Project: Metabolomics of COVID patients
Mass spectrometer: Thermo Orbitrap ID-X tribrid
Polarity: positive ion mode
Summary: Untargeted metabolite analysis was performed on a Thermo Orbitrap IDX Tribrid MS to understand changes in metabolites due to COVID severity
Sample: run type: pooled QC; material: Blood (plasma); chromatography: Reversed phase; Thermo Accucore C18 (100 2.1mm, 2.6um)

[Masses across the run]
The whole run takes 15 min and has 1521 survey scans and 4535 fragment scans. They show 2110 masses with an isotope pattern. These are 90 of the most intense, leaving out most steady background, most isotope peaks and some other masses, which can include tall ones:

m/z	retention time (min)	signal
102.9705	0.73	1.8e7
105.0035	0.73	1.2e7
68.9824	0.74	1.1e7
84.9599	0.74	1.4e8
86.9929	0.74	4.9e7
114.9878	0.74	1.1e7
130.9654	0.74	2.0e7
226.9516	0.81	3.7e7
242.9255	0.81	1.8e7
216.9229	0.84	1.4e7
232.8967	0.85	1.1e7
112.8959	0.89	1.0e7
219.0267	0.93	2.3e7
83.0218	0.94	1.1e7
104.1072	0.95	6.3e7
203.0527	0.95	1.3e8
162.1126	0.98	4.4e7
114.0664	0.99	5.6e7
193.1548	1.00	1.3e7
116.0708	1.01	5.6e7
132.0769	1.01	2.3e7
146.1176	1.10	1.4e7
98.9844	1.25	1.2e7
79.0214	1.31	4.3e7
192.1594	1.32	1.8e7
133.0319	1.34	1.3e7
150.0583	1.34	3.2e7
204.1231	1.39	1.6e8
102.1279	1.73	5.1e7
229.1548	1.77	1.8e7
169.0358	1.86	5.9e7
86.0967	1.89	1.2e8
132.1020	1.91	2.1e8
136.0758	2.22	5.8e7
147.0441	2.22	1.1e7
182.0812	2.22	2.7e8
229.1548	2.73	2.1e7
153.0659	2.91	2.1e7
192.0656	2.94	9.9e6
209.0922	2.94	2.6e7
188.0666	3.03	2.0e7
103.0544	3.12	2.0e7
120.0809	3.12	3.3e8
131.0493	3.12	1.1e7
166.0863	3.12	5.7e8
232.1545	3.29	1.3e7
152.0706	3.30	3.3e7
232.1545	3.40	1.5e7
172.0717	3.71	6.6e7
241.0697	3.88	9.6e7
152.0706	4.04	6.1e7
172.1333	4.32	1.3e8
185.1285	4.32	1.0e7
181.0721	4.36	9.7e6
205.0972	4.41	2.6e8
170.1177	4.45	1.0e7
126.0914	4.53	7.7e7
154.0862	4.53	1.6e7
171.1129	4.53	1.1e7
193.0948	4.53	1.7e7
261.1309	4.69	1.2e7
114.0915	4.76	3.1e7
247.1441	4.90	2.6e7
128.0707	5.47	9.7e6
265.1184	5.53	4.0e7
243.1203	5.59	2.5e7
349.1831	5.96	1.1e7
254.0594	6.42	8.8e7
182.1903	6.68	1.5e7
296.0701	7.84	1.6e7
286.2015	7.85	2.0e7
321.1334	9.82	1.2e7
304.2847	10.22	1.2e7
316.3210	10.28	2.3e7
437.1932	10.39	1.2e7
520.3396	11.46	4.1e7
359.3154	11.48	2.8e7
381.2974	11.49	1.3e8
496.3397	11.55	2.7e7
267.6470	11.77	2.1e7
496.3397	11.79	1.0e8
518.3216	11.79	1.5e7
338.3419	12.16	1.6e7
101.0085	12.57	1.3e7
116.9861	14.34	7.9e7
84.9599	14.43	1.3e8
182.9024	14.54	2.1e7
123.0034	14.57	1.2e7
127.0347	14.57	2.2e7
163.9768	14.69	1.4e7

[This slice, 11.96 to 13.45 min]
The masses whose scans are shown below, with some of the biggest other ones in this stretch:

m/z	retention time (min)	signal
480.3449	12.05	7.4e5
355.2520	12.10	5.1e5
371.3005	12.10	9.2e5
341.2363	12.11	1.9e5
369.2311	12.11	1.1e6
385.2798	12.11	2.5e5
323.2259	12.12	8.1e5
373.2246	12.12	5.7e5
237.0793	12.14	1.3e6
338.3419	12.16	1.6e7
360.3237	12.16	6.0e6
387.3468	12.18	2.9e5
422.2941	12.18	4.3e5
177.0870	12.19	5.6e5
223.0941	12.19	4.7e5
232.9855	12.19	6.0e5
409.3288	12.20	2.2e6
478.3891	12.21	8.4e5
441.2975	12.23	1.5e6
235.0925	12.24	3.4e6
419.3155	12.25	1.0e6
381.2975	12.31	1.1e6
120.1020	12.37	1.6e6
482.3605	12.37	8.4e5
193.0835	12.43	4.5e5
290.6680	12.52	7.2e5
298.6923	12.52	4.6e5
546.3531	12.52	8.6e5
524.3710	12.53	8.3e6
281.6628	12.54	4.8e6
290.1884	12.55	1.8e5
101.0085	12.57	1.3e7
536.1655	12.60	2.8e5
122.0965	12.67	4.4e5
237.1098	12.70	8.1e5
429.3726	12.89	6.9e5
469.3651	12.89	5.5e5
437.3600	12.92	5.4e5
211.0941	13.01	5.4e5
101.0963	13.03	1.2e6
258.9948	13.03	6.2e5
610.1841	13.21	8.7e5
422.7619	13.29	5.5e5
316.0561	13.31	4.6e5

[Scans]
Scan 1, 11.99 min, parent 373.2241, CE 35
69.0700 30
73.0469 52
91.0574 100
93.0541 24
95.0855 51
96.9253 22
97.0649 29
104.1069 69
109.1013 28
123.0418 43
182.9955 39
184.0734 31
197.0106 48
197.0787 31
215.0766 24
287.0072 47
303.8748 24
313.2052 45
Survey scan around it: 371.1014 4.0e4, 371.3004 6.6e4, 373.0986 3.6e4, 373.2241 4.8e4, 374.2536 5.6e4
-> By mass alone: 109.1013 C8H13+, 104.1069 C5H14NO+, 97.0649 C6H9O+, 95.0855 C7H11+, 69.0700 C5H9+. Commonly read as 104.1069 (choline), though other structures fit.

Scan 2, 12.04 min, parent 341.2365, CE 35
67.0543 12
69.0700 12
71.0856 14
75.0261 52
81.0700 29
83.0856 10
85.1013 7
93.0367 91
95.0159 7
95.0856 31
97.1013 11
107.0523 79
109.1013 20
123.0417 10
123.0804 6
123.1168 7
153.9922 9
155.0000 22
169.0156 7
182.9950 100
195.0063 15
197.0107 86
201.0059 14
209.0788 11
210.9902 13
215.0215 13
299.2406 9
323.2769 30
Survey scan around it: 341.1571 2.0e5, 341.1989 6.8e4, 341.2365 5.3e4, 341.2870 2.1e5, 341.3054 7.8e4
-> By mass alone: 123.1168 C9H15+, 123.0804 C8H11O+, 109.1013 C8H13+, 97.1013 C7H13+, 95.0856 C7H11+, 85.1013 C6H13+, 83.0856 C6H11+, 81.0700 C6H9+, 71.0856 C5H11+, 69.0700 C5H9+, 67.0543 C5H7+. The spectrum may be mixed.

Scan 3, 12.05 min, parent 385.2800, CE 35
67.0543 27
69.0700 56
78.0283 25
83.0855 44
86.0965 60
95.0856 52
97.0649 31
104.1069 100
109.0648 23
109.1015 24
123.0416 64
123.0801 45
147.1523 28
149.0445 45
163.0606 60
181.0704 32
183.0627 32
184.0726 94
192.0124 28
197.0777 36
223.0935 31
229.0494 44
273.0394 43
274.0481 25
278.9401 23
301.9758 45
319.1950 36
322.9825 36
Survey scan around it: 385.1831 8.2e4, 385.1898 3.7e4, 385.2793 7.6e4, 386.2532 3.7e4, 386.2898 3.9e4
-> By mass alone: 163.0606 C6H11O5+, 149.0445 C5H9O5+, 123.0801 C8H11O+, 109.1015 C8H13+, 109.0648 C7H9O+, 104.1069 C5H14NO+, 97.0649 C6H9O+, 95.0856 C7H11+, 86.0965 C5H12N+, 83.0855 C6H11+, 69.0700 C5H9+, 67.0543 C5H7+. Commonly read as 163.0606 (hexose oxonium), 104.1069 (choline), though other structures fit. The spectrum may be mixed.

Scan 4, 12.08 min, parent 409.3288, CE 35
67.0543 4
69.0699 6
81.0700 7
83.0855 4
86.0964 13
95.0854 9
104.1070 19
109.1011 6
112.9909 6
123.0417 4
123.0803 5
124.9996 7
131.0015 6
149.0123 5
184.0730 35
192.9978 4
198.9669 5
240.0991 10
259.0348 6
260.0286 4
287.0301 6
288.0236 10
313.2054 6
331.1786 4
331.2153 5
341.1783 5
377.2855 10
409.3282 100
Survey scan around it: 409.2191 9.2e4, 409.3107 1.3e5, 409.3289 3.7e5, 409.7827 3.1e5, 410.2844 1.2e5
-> By mass alone: 123.0803 C8H11O+, 109.1011 C8H13+, 104.1070 C5H14NO+, 95.0854 C7H11+, 86.0964 C5H12N+, 83.0855 C6H11+, 81.0700 C6H9+, 69.0699 C5H9+, 67.0543 C5H7+. Commonly read as 104.1070 (choline), though other structures fit. The spectrum may be mixed.

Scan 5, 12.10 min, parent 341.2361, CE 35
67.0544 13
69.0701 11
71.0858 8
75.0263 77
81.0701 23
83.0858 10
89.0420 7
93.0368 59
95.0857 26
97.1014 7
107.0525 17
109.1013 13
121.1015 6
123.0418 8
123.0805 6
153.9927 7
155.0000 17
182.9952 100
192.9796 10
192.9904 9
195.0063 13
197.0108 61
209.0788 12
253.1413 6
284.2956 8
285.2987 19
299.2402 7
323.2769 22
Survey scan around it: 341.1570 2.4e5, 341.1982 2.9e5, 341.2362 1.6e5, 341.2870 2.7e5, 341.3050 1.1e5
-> By mass alone: 123.0805 C8H11O+, 121.1015 C9H13+, 109.1013 C8H13+, 97.1014 C7H13+, 95.0857 C7H11+, 83.0858 C6H11+, 81.0701 C6H9+, 71.0858 C5H11+, 69.0701 C5H9+, 67.0544 C5H7+. The spectrum may be mixed.

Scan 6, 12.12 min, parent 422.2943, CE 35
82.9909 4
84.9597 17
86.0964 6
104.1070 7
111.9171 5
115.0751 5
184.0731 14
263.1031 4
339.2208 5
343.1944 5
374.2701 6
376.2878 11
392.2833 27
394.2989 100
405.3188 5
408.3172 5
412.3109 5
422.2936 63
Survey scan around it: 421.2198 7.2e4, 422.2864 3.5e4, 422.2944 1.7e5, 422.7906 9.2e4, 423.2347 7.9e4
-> Candidate ion formulas, none certain: C21H44NO5S+, score 0.20. Mass differences fit CO to 394.2989, CH2O to 392.2833, CH2O2 to 376.2878. By mass alone: 115.0751 C6H11O2+, 104.1070 C5H14NO+, 86.0964 C5H12N+.

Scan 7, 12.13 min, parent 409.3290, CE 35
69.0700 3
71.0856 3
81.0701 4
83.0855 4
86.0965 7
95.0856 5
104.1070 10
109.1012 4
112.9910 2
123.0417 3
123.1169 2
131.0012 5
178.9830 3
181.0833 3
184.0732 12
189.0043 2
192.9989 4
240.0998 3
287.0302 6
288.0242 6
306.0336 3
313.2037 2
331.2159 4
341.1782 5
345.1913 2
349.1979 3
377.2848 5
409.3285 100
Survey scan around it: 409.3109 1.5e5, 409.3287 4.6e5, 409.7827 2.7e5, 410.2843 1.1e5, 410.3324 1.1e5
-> By mass alone: 123.1169 C9H15+, 109.1012 C8H13+, 104.1070 C5H14NO+, 95.0856 C7H11+, 86.0965 C5H12N+, 83.0855 C6H11+, 81.0701 C6H9+, 71.0856 C5H11+, 69.0700 C5H9+. Commonly read as 104.1070 (choline), though other structures fit. The spectrum may be mixed.

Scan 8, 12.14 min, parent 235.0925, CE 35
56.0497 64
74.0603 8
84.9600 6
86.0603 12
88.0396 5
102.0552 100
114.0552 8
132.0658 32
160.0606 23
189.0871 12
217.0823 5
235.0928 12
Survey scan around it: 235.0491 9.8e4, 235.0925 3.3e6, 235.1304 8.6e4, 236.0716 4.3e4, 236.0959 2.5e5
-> Likely Ethylenediaminetriacetic acid, O=C(O)CNCCN(CC(=O)O)CC(=O)O (C8H14N2O6, [M+H]+). Estimated probability 0.70. Class: Carboxylic acids and derivatives.
Annotated peaks: m/z 56.0497 C3H6N+ | m/z 74.0603 C3H8NO+ | m/z 86.0603 C4H8NO+ | m/z 88.0396 C3H6NO2+ | m/z 102.0552 C4H8NO2+ (*CCNCC(=O)O) | m/z 114.0552 C5H8NO2+ | m/z 132.0658 C5H10NO3+ | m/z 160.0606 C6H10NO4+ (*CCN(CC(=O)O)CC(=O)O) | m/z 189.0871 C7H13N2O4+ (loss of CH2O2) | m/z 217.0823 C8H13N2O5+ (loss of H2O) | m/z 235.0928 precursor
Structure candidates for C8H14N2O6 [M+H]+, most likely first: 0.70 Ethylenediaminetriacetic acid, O=C(O)CNCCN(CC(=O)O)CC(=O)O | 0.30 none of these

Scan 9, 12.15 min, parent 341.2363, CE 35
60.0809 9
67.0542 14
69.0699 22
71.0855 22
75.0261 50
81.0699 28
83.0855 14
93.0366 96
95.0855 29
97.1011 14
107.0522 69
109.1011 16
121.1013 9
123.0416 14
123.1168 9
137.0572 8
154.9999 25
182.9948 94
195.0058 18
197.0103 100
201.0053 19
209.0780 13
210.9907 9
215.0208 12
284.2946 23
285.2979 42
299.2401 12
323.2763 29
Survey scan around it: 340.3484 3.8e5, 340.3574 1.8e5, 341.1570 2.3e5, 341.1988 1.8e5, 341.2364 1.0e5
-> By mass alone: 123.1168 C9H15+, 121.1013 C9H13+, 109.1011 C8H13+, 97.1011 C7H13+, 95.0855 C7H11+, 83.0855 C6H11+, 81.0699 C6H9+, 71.0855 C5H11+, 69.0699 C5H9+, 67.0542 C5H7+, 60.0809 C3H10N+. The spectrum may be mixed.

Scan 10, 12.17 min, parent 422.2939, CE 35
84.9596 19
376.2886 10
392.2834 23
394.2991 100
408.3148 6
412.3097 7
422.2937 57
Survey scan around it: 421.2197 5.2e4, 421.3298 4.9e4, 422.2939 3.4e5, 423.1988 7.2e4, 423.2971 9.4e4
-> Candidate ion formulas, none certain: C21H44NO5S+, score 0.70. Top candidate: [M+H]+ of C21H43NO5S. Assuming C21H44NO5S+: assigned product ions: 394.2991 C20H44NO4S+, 392.2834 C20H42NO4S+, 376.2886 C20H42NO3S+. Mass differences fit CO to 394.2991, CH2O to 392.2834.

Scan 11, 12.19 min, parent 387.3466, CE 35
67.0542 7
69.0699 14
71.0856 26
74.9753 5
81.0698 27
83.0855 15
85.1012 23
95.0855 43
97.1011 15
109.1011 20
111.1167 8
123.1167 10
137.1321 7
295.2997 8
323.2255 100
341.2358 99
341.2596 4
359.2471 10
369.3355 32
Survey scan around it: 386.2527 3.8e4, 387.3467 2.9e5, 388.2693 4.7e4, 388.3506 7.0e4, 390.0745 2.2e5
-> Ion formula C23H47O4+; adduct and structure open. Estimated probability 0.99. Class: Glycerolipids.
Annotated peaks: m/z 67.0542 C5H7+ | m/z 69.0699 C5H9+ | m/z 71.0856 C5H11+ | m/z 81.0698 C6H9+ | m/z 83.0855 C6H11+ | m/z 85.1012 C6H13+ | m/z 95.0855 C7H11+ | m/z 97.1011 C7H13+ | m/z 109.1011 C8H13+ | m/z 111.1167 C8H15+ | m/z 123.1167 C9H15+ | m/z 137.1321 C10H17+ | m/z 295.2997 C20H39O+ (loss of C3H8O3) | m/z 369.3355 C23H45O3+ (loss of H2O)

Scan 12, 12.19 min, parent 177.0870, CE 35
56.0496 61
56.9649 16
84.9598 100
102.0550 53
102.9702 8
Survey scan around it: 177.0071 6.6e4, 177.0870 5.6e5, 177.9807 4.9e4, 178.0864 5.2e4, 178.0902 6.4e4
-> Ion formula C6H13N2O4+; adduct and structure open. Much of the strong signal is not assigned to this ion.

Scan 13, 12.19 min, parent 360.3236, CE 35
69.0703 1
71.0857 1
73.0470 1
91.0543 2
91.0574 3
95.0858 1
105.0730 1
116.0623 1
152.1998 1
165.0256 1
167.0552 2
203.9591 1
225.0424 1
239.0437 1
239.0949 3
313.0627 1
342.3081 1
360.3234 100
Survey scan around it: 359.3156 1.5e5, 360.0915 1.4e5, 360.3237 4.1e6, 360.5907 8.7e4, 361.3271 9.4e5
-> Ion formula C22H43NNaO+; adduct and structure open. Another ion of the same compound would help confirm this.

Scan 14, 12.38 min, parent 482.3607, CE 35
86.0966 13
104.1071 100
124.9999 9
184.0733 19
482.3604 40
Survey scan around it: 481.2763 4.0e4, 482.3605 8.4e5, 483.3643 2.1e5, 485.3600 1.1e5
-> Likely the lipid LPC O-16:0 (C24H52NO6P, [M+H]+). Estimated probability 0.84.
Annotated peaks: m/z 86.0966 C5H12N+ | m/z 104.1071 C5H14NO+ | m/z 124.9999 C2H6O4P+ | m/z 184.0733 C5H15NO4P+ | m/z 482.3604 precursor

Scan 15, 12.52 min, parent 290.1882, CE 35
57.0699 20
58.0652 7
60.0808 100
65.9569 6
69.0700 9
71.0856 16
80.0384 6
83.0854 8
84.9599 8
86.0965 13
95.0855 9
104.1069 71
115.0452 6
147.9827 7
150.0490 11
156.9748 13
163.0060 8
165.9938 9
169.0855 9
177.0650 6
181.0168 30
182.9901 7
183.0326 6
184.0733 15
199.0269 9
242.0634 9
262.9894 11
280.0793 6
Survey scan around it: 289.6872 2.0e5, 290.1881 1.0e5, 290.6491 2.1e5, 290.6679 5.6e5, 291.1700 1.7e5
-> Candidate ion formulas, none certain: C14H29NO3P+, score 0.30. By mass alone: 104.1069 C5H14NO+, 95.0855 C7H11+, 86.0965 C5H12N+, 83.0854 C6H11+, 71.0856 C5H11+, 69.0700 C5H9+, 60.0808 C3H10N+, 58.0652 C3H8N+, 57.0699 C4H9+. Commonly read as 104.1069 (choline), though other structures fit. The spectrum may be mixed.

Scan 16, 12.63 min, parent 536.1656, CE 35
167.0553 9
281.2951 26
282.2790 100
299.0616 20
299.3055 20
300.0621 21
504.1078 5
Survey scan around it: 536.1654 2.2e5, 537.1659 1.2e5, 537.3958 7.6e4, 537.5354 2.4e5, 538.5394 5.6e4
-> Reads as siloxane background ion. Estimated probability 0.95.

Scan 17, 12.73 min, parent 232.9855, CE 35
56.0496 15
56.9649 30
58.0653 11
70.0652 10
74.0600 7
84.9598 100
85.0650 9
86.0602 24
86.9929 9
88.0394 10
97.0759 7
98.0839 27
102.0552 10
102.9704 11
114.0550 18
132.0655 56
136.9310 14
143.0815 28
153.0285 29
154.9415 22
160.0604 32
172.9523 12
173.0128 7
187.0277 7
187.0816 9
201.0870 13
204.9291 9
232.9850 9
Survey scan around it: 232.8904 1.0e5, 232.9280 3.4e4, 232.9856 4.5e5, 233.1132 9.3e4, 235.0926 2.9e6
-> Mass differences fit SO3 to 153.0285.

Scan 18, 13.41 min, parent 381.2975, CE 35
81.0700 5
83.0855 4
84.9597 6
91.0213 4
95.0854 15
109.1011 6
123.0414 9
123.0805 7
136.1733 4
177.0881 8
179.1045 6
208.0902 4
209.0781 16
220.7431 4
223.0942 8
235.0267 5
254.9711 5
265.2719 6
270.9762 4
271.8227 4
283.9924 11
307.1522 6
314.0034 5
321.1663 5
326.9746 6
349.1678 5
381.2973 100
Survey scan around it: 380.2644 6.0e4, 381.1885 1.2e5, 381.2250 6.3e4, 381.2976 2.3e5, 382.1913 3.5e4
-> By mass alone: 123.0805 C8H11O+, 109.1011 C8H13+, 95.0854 C7H11+, 83.0855 C6H11+, 81.0700 C6H9+.

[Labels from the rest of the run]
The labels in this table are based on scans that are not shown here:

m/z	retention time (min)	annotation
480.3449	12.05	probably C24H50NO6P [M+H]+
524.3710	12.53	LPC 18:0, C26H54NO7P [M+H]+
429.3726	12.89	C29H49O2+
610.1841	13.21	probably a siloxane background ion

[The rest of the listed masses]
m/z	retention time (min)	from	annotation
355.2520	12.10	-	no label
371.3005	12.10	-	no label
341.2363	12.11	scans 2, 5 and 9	no label
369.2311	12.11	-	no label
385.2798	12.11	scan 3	no label
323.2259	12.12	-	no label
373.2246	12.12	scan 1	no label
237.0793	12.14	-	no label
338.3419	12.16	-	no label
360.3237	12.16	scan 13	probably C22H43NNaO+
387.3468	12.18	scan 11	C23H47O4+
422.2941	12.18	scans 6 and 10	no label
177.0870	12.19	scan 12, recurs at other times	probably C6H13N2O4+ (the spectrum may be mixed) (perhaps background, or a peak's tail)
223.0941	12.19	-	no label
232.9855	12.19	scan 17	no label
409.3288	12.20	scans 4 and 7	no label
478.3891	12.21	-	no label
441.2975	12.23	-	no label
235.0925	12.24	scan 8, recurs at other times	likely Ethylenediaminetriacetic acid, C8H14N2O6 [M+H]+ (perhaps background, or a peak's tail)
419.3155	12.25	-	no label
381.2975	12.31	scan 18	no label
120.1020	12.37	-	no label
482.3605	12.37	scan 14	likely LPC O-16:0, C24H52NO6P [M+H]+
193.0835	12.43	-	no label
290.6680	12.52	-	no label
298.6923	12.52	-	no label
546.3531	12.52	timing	probably [M+Na]+ of the molecule that gives 524.3710 (LPC 18:0)
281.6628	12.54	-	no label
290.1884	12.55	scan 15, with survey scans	probably an isotope peak of 289.6871
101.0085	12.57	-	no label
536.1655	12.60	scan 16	probably a siloxane background ion
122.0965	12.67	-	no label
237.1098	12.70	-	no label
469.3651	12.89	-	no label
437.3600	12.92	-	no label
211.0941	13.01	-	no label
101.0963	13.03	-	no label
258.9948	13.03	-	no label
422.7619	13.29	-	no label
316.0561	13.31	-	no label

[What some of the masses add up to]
- At 12.53 min, 2 masses probably come from one molecule, LPC 18:0 (C26H54NO7P): 524.3710 [M+H]+ and 546.3531 [M+Na]+.